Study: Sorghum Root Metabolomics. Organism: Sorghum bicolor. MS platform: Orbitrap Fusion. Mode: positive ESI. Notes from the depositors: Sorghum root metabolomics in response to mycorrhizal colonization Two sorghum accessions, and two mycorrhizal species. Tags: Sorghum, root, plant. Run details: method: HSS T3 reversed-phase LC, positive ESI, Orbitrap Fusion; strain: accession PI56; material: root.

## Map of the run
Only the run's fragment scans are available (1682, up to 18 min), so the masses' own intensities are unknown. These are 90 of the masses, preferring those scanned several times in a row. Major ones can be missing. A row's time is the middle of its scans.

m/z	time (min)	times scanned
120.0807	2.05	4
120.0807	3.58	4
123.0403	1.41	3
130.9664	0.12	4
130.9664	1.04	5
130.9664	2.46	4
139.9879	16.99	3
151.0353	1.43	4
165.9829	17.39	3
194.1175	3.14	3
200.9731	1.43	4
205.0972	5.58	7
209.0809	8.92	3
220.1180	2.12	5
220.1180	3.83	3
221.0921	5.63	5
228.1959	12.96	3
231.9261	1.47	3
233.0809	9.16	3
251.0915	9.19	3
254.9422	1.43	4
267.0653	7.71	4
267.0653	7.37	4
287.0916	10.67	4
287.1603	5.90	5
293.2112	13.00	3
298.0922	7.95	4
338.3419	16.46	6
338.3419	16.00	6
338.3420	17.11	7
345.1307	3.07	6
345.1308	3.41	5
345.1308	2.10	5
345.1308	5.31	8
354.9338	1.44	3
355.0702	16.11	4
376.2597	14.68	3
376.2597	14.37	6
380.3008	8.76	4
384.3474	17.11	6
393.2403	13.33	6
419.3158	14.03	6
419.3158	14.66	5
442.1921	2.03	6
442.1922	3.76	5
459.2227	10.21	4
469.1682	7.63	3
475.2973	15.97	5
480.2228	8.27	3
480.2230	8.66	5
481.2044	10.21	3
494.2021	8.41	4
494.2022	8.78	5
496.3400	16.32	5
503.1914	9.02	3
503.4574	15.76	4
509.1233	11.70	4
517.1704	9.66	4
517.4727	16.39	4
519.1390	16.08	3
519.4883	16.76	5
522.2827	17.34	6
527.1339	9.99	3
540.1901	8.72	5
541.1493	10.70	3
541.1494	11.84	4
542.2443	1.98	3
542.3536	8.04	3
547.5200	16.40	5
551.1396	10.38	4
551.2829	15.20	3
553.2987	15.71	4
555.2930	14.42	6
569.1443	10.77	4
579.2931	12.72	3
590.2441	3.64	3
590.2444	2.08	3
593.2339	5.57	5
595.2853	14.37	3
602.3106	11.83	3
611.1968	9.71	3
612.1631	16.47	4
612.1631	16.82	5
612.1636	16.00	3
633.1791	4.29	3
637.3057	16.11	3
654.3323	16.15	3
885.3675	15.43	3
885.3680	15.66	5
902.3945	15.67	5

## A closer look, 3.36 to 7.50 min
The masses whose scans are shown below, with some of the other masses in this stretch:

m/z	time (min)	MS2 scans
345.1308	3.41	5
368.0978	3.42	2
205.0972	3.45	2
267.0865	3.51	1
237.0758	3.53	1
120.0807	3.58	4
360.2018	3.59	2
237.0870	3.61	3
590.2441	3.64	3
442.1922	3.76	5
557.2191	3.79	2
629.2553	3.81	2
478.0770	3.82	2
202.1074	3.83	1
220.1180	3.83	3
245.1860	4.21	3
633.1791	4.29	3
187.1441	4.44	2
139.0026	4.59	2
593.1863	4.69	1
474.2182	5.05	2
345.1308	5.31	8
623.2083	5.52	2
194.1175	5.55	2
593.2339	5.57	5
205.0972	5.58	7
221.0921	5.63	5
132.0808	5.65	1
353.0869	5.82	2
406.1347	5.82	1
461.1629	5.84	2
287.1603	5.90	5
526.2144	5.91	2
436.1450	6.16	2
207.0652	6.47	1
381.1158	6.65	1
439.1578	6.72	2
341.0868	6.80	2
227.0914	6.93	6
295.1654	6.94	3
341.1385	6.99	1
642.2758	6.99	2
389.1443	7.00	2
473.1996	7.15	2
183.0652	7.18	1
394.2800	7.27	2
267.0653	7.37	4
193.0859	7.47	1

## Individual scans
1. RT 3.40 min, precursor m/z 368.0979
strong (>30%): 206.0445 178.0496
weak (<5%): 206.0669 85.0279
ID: Peaks explained: 206.0445 C10H8NO4+, 178.0496 C9H8NO3+. Ion formula C16H18NO9+; adduct and structure open.

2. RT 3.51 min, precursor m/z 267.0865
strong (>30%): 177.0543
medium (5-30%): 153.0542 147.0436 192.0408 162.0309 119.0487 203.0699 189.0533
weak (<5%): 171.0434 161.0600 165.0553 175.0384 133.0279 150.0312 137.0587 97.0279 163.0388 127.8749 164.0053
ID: Ion formula C13H15O6+; adduct and structure open.

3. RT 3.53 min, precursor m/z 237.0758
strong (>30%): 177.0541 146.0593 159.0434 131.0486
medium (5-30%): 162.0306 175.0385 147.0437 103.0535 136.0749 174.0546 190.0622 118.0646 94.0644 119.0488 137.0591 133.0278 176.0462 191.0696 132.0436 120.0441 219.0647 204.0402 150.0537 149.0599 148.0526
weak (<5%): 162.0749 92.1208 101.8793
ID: Neutral losses: C2H4O2 to 177.0541. Fragments: 177.0541 C10H9O3+, 175.0385 C10H7O3+, 159.0434 C10H7O2+, 147.0437 C9H7O2+, 131.0486 C9H7O+, 103.0535 C8H7+. C12H13O5+; most likely C12H12O5 as [M+H]+. No structure assigned.

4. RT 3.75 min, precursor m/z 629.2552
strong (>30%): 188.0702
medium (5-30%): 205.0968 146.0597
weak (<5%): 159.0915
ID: Ranked ion formulas (unconfirmed): C28H41N2O14+ 0.50. If right, neutral C28H37NO14, [M+NH4]+. If C28H41N2O14+: peaks explained: 205.0968 C11H13N2O2+, 188.0702 C11H10NO2+, 146.0597 C9H8NO+.

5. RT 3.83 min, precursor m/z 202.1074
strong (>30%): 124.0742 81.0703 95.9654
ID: Ion formula probably C9H16NO4+.

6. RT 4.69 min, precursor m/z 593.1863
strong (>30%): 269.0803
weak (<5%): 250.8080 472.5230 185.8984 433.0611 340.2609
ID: Neutral losses: C12H20O10 to 269.0803. Tentatively COc1ccc(-c2coc3cc(OC4OC(CO)C(O)C(OC5OC(CO)C(O)C(O)C5O)C4O)ccc3c2=O)cc1 or a related isomer (C28H32O14, [M+H]+).
Ranked candidates for C28H32O14 [M+H]+: COc1ccc(-c2coc3cc(OC4OC(CO)C(O)C(OC5OC(CO)C(O)C(O)C5O)C4O)ccc3c2=O)cc1 0.23; COc1ccc(-c2coc3cc(OC4OC(COC5OC(CO)C(O)C(O)C5O)C(O)C(O)C4O)ccc3c2=O)cc1 0.08; none of these 0.69

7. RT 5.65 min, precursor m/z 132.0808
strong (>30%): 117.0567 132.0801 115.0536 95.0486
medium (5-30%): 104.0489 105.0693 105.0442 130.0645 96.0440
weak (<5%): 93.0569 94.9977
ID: Ion formula C9H10N+; adduct and structure open. May be an in-source fragment.

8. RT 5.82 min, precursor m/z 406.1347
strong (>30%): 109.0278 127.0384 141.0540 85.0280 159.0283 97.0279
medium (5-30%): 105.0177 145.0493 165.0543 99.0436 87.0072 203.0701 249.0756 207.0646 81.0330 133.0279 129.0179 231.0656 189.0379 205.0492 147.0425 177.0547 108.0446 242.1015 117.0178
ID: C16H24NO11+; most likely C16H20O11 as [M+NH4]+. No structure assigned. Class: Organooxygen compounds.
Ranked candidates for C16H20O11 [M+NH4]+: COc1cc(OC2OC(COC(=O)CC(=O)O)C(O)C(O)C2O)ccc1O (in silico) 0.13; none of these 0.87

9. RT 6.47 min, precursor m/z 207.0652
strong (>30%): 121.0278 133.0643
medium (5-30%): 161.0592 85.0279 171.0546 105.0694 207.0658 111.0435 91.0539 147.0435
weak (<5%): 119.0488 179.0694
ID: Assigned product ions: 161.0592 C10H9O2+, 133.0643 C9H9O+, 121.0278 C7H5O2+. Ion formula C11H11O4+; adduct and structure open.

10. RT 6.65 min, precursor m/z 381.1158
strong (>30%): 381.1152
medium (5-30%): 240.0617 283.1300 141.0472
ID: Ion formula probably C16H22NaO9+. This ion alone may not settle the call.

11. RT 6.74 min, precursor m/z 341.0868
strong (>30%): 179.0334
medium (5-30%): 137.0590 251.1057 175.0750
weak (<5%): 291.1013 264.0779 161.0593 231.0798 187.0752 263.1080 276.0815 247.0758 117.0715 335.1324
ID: C15H17O9+; most likely C15H16O9 as [M+H]+. No structure assigned.

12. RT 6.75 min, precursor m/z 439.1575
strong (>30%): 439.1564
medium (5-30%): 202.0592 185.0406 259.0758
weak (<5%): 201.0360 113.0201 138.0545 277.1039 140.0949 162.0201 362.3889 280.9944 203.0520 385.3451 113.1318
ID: C19H28NaO10+; most likely C19H28O10 as [M+Na]+. No structure assigned.
Ranked candidates for C19H28O10 [M+Na]+: COc1cc(C=CCO)ccc1OC(CO)COC1OC(CO)C(O)C(O)C1O 0.41; none of these 0.59

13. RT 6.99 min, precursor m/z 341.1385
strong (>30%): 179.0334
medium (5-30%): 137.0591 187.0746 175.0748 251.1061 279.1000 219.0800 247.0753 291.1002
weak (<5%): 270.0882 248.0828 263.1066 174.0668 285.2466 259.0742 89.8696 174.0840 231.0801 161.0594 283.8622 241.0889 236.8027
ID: Fragments: 187.0746 C12H11O2+, 179.0334 C9H7O4+, 137.0591 C8H9O2+. Ion formula C20H21O5+; adduct and structure open.

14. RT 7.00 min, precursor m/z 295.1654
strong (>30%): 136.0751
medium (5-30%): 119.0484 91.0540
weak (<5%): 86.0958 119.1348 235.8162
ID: H-Tyr-Leu-OH, CC(C)CC(NC(=O)C(N)Cc1ccc(O)cc1)C(=O)O or a close isomer (C15H22N2O4, [M+H]+). Class: Carboxylic acids and derivatives.
Ranked candidates for C15H22N2O4 [M+H]+: H-Tyr-Leu-OH, CC(C)CC(NC(=O)C(N)Cc1ccc(O)cc1)C(=O)O 0.40; H-Tyr-Ile-OH, CCC(C)C(NC(=O)C(N)Cc1ccc(O)cc1)C(=O)O 0.09; none of these 0.51

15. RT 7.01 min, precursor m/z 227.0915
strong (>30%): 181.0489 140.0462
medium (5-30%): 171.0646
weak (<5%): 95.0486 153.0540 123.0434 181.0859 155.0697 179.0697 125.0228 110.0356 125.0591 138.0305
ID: Ion formula C11H15O5+; adduct and structure open. Class: Organooxygen compounds.

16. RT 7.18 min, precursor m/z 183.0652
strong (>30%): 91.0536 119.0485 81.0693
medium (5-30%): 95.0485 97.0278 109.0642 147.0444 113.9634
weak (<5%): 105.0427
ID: C9H11O4+; most likely C9H10O4 as [M+H]+. No structure assigned.

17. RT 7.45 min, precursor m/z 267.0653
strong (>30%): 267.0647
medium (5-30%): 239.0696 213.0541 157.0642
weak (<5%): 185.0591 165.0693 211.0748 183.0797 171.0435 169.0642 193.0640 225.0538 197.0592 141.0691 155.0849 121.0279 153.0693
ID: Assigned product ions: 239.0696 C15H11O3+, 213.0541 C13H9O3+, 185.0591 C12H9O2+. C16H11O4+; most likely C16H10O4 as [M+H]+. No structure assigned.

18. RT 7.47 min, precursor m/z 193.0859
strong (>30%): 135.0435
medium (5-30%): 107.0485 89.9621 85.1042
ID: Fragments: 135.0435 C8H7O2+, 107.0485 C7H7O+. C11H13O3+; most likely C11H12O3 as [M+H]+. No structure assigned.
Ranked candidates for C11H12O3 [M+H]+: Piperonyl acetone, CC(=O)CCc1ccc2c(c1)OCO2 0.37; Helional, CC(C=O)Cc1ccc2c(c1)OCO2 0.09; none of these 0.54

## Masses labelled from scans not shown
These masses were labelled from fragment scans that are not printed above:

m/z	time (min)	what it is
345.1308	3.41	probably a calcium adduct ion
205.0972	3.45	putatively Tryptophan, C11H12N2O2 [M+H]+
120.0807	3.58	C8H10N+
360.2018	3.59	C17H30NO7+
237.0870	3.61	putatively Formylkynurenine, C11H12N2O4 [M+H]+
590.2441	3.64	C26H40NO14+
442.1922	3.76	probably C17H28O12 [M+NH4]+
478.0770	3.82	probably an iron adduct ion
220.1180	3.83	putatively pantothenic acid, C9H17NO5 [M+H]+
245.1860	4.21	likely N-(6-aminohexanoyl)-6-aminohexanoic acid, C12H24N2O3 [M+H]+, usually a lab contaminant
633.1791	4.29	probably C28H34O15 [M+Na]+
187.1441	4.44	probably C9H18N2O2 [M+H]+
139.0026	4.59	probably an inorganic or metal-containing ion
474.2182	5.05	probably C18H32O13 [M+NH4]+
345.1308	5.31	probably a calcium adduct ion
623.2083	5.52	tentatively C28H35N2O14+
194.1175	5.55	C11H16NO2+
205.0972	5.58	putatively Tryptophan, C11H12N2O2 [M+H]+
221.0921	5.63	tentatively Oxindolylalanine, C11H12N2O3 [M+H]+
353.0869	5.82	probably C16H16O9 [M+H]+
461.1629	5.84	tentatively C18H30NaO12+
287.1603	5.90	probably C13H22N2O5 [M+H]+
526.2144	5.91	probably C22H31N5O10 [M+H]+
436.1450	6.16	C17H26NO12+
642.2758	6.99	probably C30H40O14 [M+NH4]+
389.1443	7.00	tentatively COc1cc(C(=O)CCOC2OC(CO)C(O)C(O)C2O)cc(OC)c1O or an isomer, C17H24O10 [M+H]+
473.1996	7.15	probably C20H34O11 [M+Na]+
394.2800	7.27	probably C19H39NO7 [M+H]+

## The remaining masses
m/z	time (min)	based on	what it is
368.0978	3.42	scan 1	C16H18NO9+
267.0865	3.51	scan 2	C13H15O6+
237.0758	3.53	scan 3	probably C12H12O5 [M+H]+
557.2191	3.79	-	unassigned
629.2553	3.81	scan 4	unassigned
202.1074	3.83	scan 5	tentatively C9H16NO4+
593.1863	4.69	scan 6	tentatively COc1ccc(-c2coc3cc(OC4OC(CO)C(O)C(OC5OC(CO)C(O)C(O)C5O)C4O)ccc3c2=O)cc1 or an isomer, C28H32O14 [M+H]+
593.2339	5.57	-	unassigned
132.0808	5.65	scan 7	C9H10N+
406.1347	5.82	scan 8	probably C16H20O11 [M+NH4]+
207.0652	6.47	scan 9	C11H11O4+
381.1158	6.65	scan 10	tentatively C16H22NaO9+
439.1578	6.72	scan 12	probably C19H28O10 [M+Na]+
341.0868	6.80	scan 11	probably C15H16O9 [M+H]+
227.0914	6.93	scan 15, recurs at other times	C11H15O5+ (perhaps background, or a peak's tail)
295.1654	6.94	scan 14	H-Tyr-Leu-OH or an isomer, C15H22N2O4 [M+H]+
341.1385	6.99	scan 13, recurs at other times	C20H21O5+ (perhaps background, or a peak's tail)
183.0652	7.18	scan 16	probably C9H10O4 [M+H]+
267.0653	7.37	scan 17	probably C16H10O4 [M+H]+
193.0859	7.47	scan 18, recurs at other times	probably C11H12O3 [M+H]+ (perhaps background, or a peak's tail)